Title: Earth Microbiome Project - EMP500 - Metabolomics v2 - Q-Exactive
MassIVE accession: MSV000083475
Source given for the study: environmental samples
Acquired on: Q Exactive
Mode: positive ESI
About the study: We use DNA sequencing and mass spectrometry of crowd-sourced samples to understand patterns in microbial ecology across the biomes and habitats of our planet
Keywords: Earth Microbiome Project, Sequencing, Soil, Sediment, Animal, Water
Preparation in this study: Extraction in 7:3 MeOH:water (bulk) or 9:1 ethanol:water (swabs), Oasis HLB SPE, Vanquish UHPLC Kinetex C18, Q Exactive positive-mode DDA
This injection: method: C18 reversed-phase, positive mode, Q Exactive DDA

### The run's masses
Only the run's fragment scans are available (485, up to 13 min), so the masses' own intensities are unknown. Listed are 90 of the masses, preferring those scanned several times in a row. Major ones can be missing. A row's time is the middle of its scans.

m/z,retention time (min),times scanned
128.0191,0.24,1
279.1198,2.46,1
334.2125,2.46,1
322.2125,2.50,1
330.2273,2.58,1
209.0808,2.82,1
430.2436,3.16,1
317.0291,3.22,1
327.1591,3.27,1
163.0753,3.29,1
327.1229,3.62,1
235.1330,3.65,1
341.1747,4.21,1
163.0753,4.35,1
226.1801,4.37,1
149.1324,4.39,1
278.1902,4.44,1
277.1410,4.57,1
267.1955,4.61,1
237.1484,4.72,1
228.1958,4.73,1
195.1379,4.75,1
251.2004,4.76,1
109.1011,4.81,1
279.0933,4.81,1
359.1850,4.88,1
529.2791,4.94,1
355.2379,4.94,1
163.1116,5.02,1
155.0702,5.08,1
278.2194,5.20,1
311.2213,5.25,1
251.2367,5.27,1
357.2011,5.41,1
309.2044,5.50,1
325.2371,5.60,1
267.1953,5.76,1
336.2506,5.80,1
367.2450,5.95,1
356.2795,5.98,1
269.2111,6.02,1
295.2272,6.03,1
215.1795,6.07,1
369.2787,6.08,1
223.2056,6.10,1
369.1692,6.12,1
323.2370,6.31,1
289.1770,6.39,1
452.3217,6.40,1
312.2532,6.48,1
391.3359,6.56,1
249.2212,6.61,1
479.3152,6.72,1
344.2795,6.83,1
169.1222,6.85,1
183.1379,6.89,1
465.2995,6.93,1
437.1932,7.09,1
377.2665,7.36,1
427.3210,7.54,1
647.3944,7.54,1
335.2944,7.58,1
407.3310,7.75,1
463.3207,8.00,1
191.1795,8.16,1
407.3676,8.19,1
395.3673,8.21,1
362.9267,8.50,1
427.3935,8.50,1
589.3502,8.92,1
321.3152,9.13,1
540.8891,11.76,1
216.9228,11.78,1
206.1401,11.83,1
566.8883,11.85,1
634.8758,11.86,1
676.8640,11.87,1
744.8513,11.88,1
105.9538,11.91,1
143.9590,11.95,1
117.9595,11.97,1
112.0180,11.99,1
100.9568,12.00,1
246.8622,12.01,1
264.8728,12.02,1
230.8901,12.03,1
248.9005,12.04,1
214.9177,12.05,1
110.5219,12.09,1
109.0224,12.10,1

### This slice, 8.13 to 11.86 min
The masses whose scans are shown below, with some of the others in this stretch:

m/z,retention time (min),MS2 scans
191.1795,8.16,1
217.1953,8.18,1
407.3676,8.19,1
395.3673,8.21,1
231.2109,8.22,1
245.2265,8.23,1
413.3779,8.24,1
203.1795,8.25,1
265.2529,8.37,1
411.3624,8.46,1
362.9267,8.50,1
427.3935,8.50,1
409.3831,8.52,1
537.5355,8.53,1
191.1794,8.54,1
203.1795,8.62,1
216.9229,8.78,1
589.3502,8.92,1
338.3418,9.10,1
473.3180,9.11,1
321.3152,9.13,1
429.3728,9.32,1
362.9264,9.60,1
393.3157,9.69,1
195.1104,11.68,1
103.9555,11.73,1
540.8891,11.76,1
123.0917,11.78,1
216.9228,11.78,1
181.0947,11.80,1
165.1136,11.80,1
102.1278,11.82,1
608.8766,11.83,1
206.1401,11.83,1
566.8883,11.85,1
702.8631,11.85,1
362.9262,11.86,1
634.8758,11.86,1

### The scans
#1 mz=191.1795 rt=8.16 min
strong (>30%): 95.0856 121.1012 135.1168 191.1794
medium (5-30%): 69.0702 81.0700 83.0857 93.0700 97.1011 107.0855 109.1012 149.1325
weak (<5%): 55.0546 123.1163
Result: Ion formula C14H23+; adduct and structure open. Confidence 1.00.
Peak assignments:
m/z 55.0546 C4H7+ (C10H16 lost)
m/z 69.0702 C5H9+ (C9H14 lost)
m/z 81.0700 C6H9+ (C8H14 lost)
m/z 83.0857 C6H11+ (C8H12 lost)
m/z 93.0700 C7H9+ (C7H14 lost)
m/z 95.0856 C7H11+ (C7H12 lost)
m/z 97.1011 C7H13+ (C7H10 lost)
m/z 107.0855 C8H11+ (C6H12 lost)
m/z 109.1012 C8H13+ (C6H10 lost)
m/z 123.1163 C9H15+ (C5H8 lost)
m/z 135.1168 C10H15+ (C4H8 lost)
m/z 149.1325 C11H17+ (C3H6 lost)
m/z 191.1794 C14H23+ (precursor)

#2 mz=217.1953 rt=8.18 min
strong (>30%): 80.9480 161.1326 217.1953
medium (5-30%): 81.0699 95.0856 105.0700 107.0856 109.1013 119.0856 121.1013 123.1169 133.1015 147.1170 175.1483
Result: Ion formula C16H25+; adduct and structure open. Confidence 1.00.
Peak assignments:
m/z 81.0699 C6H9+ (C10H16 lost)
m/z 95.0856 C7H11+ (C9H14 lost)
m/z 105.0700 C8H9+ (C8H16 lost)
m/z 107.0856 C8H11+ (C8H14 lost)
m/z 109.1013 C8H13+ (C8H12 lost)
m/z 119.0856 C9H11+ (C7H14 lost)
m/z 123.1169 C9H15+ (C7H10 lost)
m/z 133.1015 C10H13+ (C6H12 lost)
m/z 147.1170 C11H15+ (C5H10 lost)
m/z 161.1326 C12H17+ (C4H8 lost)
m/z 175.1483 C13H19+ (C3H6 lost)
m/z 217.1953 C16H25+ (precursor)

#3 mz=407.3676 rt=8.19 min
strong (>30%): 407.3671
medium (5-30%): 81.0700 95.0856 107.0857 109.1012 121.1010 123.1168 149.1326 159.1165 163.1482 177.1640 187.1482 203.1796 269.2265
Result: Ion formula C30H47+; adduct and structure open. Confidence 0.97.
Peak assignments:
m/z 81.0700 C6H9+
m/z 95.0856 C7H11+
m/z 107.0857 C8H11+
m/z 109.1012 C8H13+
m/z 123.1168 C9H15+
m/z 149.1326 C11H17+
m/z 159.1165 C12H15+
m/z 163.1482 C12H19+
m/z 177.1640 C13H21+
m/z 187.1482 C14H19+
m/z 203.1796 C15H23+
m/z 269.2265 C20H29+ (C10H18 lost)
m/z 407.3671 C30H47+ (precursor)

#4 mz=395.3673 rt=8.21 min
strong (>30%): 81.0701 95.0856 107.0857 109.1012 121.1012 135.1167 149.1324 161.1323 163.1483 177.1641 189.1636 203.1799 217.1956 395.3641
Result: Ion formula C29H47+; adduct and structure open. Confidence 0.99. Likely class: Steroids and steroid derivatives.
Peak assignments:
m/z 81.0701 C6H9+
m/z 95.0856 C7H11+
m/z 107.0857 C8H11+
m/z 109.1012 C8H13+
m/z 135.1167 C10H15+
m/z 149.1324 C11H17+
m/z 161.1323 C12H17+
m/z 163.1483 C12H19+
m/z 177.1641 C13H21+
m/z 189.1636 C14H21+
m/z 203.1799 C15H23+ (C14H24 lost)
m/z 217.1956 C16H25+ (C13H22 lost)
m/z 395.3641 C29H47+ (precursor)

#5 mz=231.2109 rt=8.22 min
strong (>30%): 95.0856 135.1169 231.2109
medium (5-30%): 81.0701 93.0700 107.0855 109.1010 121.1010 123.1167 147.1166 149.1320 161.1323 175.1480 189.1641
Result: Ion formula C17H27+; adduct and structure open. Confidence 1.00.
Peak assignments:
m/z 81.0701 C6H9+ (C11H18 lost)
m/z 93.0700 C7H9+ (C10H18 lost)
m/z 95.0856 C7H11+ (C10H16 lost)
m/z 107.0855 C8H11+ (C9H16 lost)
m/z 109.1010 C8H13+ (C9H14 lost)
m/z 123.1167 C9H15+ (C8H12 lost)
m/z 135.1169 C10H15+ (C7H12 lost)
m/z 147.1166 C11H15+ (C6H12 lost)
m/z 149.1320 C11H17+ (C6H10 lost)
m/z 161.1323 C12H17+ (C5H10 lost)
m/z 175.1480 C13H19+ (C4H8 lost)
m/z 189.1641 C14H21+ (C3H6 lost)
m/z 231.2109 C17H27+ (precursor)

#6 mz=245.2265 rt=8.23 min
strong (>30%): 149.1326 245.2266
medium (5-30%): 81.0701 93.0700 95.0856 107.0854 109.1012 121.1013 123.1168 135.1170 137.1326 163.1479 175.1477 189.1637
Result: Ion formula C18H29+; adduct and structure open. Confidence 1.00.
Peak assignments:
m/z 81.0701 C6H9+ (C12H20 lost)
m/z 93.0700 C7H9+ (C11H20 lost)
m/z 95.0856 C7H11+ (C11H18 lost)
m/z 107.0854 C8H11+ (C10H18 lost)
m/z 109.1012 C8H13+ (C10H16 lost)
m/z 123.1168 C9H15+ (C9H14 lost)
m/z 135.1170 C10H15+ (C8H14 lost)
m/z 137.1326 C10H17+ (C8H12 lost)
m/z 149.1326 C11H17+ (C7H12 lost)
m/z 163.1479 C12H19+ (C6H10 lost)
m/z 175.1477 C13H19+ (C5H10 lost)
m/z 189.1637 C14H21+ (C4H8 lost)
m/z 245.2266 C18H29+ (precursor)

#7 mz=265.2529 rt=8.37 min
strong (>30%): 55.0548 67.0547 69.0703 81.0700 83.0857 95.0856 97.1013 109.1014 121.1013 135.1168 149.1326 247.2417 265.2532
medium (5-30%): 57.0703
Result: Lipid FA 18:1 (C18H34O2, [M+H-H2O]+), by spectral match.
Peak assignments:
m/z 55.0548 C4H7+
m/z 57.0703 C4H9+
m/z 67.0547 C5H7+ (C13H26O lost)
m/z 69.0703 C5H9+ (C13H24O lost)
m/z 81.0700 C6H9+ (C12H24O lost)
m/z 83.0857 C6H11+ (C12H22O lost)
m/z 95.0856 C7H11+ (C11H22O lost)
m/z 97.1013 C7H13+ (C11H20O lost)
m/z 109.1014 C8H13+ (C10H20O lost)
m/z 135.1168 C10H15+ (C8H18O lost)
m/z 149.1326 C11H17+ (C7H16O lost)
m/z 247.2417 C18H31+ (H2O lost)
m/z 265.2532 C18H33O+ (precursor)

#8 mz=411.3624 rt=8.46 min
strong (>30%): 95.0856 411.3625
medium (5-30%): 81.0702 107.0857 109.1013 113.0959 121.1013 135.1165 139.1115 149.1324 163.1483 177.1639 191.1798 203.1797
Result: Ion formula C29H47O+; adduct and structure open. Confidence 1.00.
Peak assignments:
m/z 81.0702 C6H9+
m/z 95.0856 C7H11+
m/z 107.0857 C8H11+
m/z 109.1013 C8H13+
m/z 113.0959 C7H13O+
m/z 135.1165 C10H15+
m/z 139.1115 C9H15O+
m/z 149.1324 C11H17+
m/z 163.1483 C12H19+
m/z 177.1639 C13H21+
m/z 191.1798 C14H23+
m/z 203.1797 C15H23+
m/z 411.3625 C29H47O+ (precursor)

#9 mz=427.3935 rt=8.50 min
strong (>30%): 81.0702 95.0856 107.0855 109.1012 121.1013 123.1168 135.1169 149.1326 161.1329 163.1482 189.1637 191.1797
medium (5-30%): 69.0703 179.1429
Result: C30H51O+; most likely C30H50O as [M+H]+. No structure assigned. Confidence 0.95.
Ranked candidates for C30H50O [M+H]+:
Friedelin, CC1C(=O)CCC2C1(C)CCC1C2(C)CCC2(C)C3CC(C)(C)CCC3(C)CCC12C (48%)
Germanicol, CC1(C)C=C2C3CCC4C5(C)CCC(O)C(C)(C)C5CCC4(C)C3(C)CCC2(C)CC1 (8%)
CC1C(=O)CCC2C1(C)CCC1(C)C3(C)CCC4(C)CCC(C)(C)CC4C3CCC21C (5%)
CC1CC(C)(C)CC2C1CCC1(C)C3CCC4(C)C(C)C(=O)CCC4C3(C)CCC21C (3%)
something else (36%)
Peak assignments:
m/z 69.0703 C5H9+
m/z 81.0702 C6H9+
m/z 95.0856 C7H11+
m/z 107.0855 C8H11+
m/z 109.1012 C8H13+
m/z 123.1168 C9H15+
m/z 135.1169 C10H15+
m/z 149.1326 C11H17+
m/z 161.1329 C12H17+
m/z 163.1482 C12H19+
m/z 179.1429 C12H19O+
m/z 189.1637 C14H21+
m/z 191.1797 C14H23+

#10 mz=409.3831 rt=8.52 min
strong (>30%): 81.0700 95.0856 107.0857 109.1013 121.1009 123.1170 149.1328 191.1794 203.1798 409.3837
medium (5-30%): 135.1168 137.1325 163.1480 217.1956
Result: Elutes with scan 9, and together they fit one molecule, C30H50O, as [M+H]+ there and [M+H-H2O]+ here. So this ion is probably C30H49+.
Peak assignments:
m/z 81.0700 C6H9+
m/z 95.0856 C7H11+
m/z 107.0857 C8H11+
m/z 109.1013 C8H13+
m/z 123.1170 C9H15+
m/z 135.1168 C10H15+
m/z 137.1325 C10H17+
m/z 149.1328 C11H17+
m/z 163.1480 C12H19+
m/z 191.1794 C14H23+
m/z 203.1798 C15H23+
m/z 217.1956 C16H25+ (C14H24 lost)
m/z 409.3837 C30H49+ (precursor)

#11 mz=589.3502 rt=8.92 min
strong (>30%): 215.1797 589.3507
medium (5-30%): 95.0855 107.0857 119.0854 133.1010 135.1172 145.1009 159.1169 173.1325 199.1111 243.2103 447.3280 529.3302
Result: Losses from the precursor: C2H4O2 to 529.3302. By mass alone: 173.1325 C13H17+, 159.1169 C12H15+, 145.1009 C11H13+, 135.1172 C10H15+, 133.1010 C10H13+, 119.0854 C9H11+, 107.0857 C8H11+, 95.0855 C7H11+. Formula: undetermined. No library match.

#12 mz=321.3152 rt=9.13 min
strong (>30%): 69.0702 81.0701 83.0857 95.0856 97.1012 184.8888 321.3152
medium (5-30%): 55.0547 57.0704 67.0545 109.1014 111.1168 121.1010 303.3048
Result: Ion formula C22H41O+; adduct and structure open. Confidence 1.00. Likely class: Fatty Acyls.
Peak assignments:
m/z 55.0547 C4H7+
m/z 57.0704 C4H9+
m/z 67.0545 C5H7+
m/z 69.0702 C5H9+
m/z 81.0701 C6H9+
m/z 83.0857 C6H11+
m/z 95.0856 C7H11+
m/z 97.1012 C7H13+
m/z 109.1014 C8H13+
m/z 111.1168 C8H15+
m/z 303.3048 C22H39+ (H2O lost)
m/z 321.3152 C22H41O+ (precursor)

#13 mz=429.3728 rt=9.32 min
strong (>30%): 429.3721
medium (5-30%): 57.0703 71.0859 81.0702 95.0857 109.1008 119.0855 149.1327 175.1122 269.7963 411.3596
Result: C29H49O2+; most likely C29H48O2 as [M+H]+. No structure assigned. Confidence 0.92. Likely class: Steroids and steroid derivatives.
Ranked candidates for C29H48O2 [M+H]+:
CCC(CCC(C)C1CCC2C3C(=O)C=C4CC(O)CCC4(C)C3CCC12C)C(C)C (38%)
6alpha-hydroxystigmast-4-en-3-one, CCC(CCC(C)C1CCC2C3CC(O)C4=CC(=O)CCC4(C)C3CCC12C)C(C)C (22%)
CCC(CCC(C)C1CCC2C3C(C=O)=C4CC(O)CCC4(C)C3CCC12C)C(C)C (8%)
CC(C)C(C)CCCC(C)C1CCC2C3CC=C4CC(=O)C(O)CC4(C)C3CCC12C (4%)
something else (28%)
Peak assignments:
m/z 57.0703 C4H9+
m/z 71.0859 C5H11+
m/z 81.0702 C6H9+
m/z 95.0857 C7H11+
m/z 109.1008 C8H13+
m/z 119.0855 C9H11+
m/z 149.1327 C11H17+
m/z 175.1122 C12H15O+
m/z 429.3721 C29H49O2+ (precursor)

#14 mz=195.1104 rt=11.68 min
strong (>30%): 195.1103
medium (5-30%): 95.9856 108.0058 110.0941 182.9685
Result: C8H16N2NaO2+; most likely C8H16N2O2 as [M+Na]+. No structure assigned. Confidence 0.90. Likely class: Carboxylic acids and derivatives.
Peak assignments:
m/z 108.0058 C3H3NNaO2+ (C5H13N lost)
m/z 110.0941 C5H13NNa+ (C3H3NO2 lost)
m/z 195.1103 C8H16N2NaO2+ (precursor)

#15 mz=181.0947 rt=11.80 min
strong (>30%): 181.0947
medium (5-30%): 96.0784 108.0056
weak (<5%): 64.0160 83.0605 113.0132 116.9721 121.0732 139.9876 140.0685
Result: C7H14N2NaO2+; most likely C7H14N2O2 as [M+Na]+. No structure assigned. Confidence 0.96.
Ranked candidates for C7H14N2O2 [M+Na]+:
N-(diethylcarbamoyl)acetamide, CCN(CC)C(=O)NC(C)=O (28%)
something else (72%)
Peak assignments:
m/z 64.0160 C2H3NNa+ (C5H11NO2 lost)
m/z 83.0605 C4H7N2+ (C3H7NaO2 lost)
m/z 96.0784 C4H11NNa+ (C3H3NO2 lost)
m/z 108.0056 C3H3NNaO2+ (C4H11N lost)
m/z 121.0732 C5H10N2Na+ (C2H4O2 lost)
m/z 140.0685 C5H11NNaO2+ (C2H3N lost)
m/z 181.0947 C7H14N2NaO2+ (precursor)

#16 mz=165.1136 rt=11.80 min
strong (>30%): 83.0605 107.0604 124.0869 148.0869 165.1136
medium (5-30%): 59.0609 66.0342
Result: Ion formula C8H13N4+; adduct and structure open. Confidence 1.00.
Peak assignments:
m/z 59.0609 C2H7N2+ (C6H6N2 lost)
m/z 66.0342 C4H4N+ (C4H9N3 lost)
m/z 83.0605 C4H7N2+ (C4H6N2 lost)
m/z 107.0604 C6H7N2+ (C2H6N2 lost)
m/z 124.0869 C6H10N3+ (C2H3N lost)
m/z 148.0869 C8H10N3+ (NH3 lost)
m/z 165.1136 C8H13N4+ (precursor)

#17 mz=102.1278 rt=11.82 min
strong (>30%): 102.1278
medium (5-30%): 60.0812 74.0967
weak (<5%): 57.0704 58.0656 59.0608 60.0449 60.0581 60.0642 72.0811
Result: Ion formula C6H16N+; adduct and structure open. Confidence 1.00. Likely class: Organonitrogen compounds.
Peak assignments:
m/z 57.0704 C4H9+ (C2H7N lost)
m/z 58.0656 C3H8N+ (C3H8 lost)
m/z 60.0812 C3H10N+ (C3H6 lost)
m/z 72.0811 C4H10N+ (C2H6 lost)
m/z 74.0967 C4H12N+ (C2H4 lost)
m/z 102.1278 C6H16N+ (precursor)

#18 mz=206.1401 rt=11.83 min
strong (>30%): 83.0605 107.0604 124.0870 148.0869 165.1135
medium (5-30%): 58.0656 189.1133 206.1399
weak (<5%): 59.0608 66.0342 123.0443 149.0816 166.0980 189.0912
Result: Ion formula C10H16N5+; adduct and structure open. Confidence 1.00.
Peak assignments:
m/z 58.0656 C3H8N+ (C7H8N4 lost)
m/z 83.0605 C4H7N2+ (C6H9N3 lost)
m/z 107.0604 C6H7N2+ (C4H9N3 lost)
m/z 124.0870 C6H10N3+ (C4H6N2 lost)
m/z 148.0869 C8H10N3+ (C2H6N2 lost)
m/z 165.1135 C8H13N4+ (C2H3N lost)
m/z 189.1133 C10H13N4+ (NH3 lost)
m/z 206.1399 C10H16N5+ (precursor)

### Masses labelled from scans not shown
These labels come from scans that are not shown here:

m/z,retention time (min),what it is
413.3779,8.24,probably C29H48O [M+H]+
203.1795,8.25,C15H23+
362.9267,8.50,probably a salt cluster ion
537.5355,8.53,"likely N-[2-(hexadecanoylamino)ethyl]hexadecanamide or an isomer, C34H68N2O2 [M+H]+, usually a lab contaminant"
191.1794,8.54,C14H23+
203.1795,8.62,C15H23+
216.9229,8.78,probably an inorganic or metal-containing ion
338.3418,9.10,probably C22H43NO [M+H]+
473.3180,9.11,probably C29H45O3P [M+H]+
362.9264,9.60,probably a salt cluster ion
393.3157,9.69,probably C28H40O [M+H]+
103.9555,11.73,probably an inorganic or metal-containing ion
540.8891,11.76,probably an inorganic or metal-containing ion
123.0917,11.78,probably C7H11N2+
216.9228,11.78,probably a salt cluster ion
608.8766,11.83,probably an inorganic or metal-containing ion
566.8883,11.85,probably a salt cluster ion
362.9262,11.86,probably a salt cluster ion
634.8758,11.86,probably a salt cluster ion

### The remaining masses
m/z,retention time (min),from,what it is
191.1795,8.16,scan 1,C14H23+
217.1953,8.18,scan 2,C16H25+
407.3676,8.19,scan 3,C30H47+
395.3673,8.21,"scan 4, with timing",probably [M+H-H2O]+ of the molecule that gives 413.3779 (C29H48O)
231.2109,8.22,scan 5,C17H27+
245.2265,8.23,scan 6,C18H29+
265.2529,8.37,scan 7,"putatively FA 18:1, C18H34O2 [M+H-H2O]+"
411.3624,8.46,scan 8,C29H47O+
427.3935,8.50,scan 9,probably C30H50O [M+H]+
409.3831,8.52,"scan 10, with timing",probably [M+H-H2O]+ of the molecule that gives 427.3935 (C30H50O)
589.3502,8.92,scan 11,unassigned
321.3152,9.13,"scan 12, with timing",probably [M+H-NH3]+ of the molecule that gives 338.3418 (C22H43NO)
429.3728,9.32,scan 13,probably C29H48O2 [M+H]+
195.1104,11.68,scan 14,probably C8H16N2O2 [M+Na]+
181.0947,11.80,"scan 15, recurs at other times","probably C7H14N2O2 [M+Na]+ (perhaps background, or a peak's tail)"
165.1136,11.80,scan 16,C8H13N4+
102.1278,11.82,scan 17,C6H16N+
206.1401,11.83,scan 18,C10H16N5+
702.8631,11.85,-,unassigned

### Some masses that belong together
- At 8.24 min, 2 masses probably come from one molecule, C29H48O: 413.3779 [M+H]+ and 395.3673 [M+H-H2O]+.
- At 8.50 min, 2 masses probably come from one molecule, C30H50O: 427.3935 [M+H]+ and 409.3831 [M+H-H2O]+.
- At 9.10 min, 2 masses probably come from one molecule, C22H43NO: 338.3418 [M+H]+ and 321.3152 [M+H-NH3]+.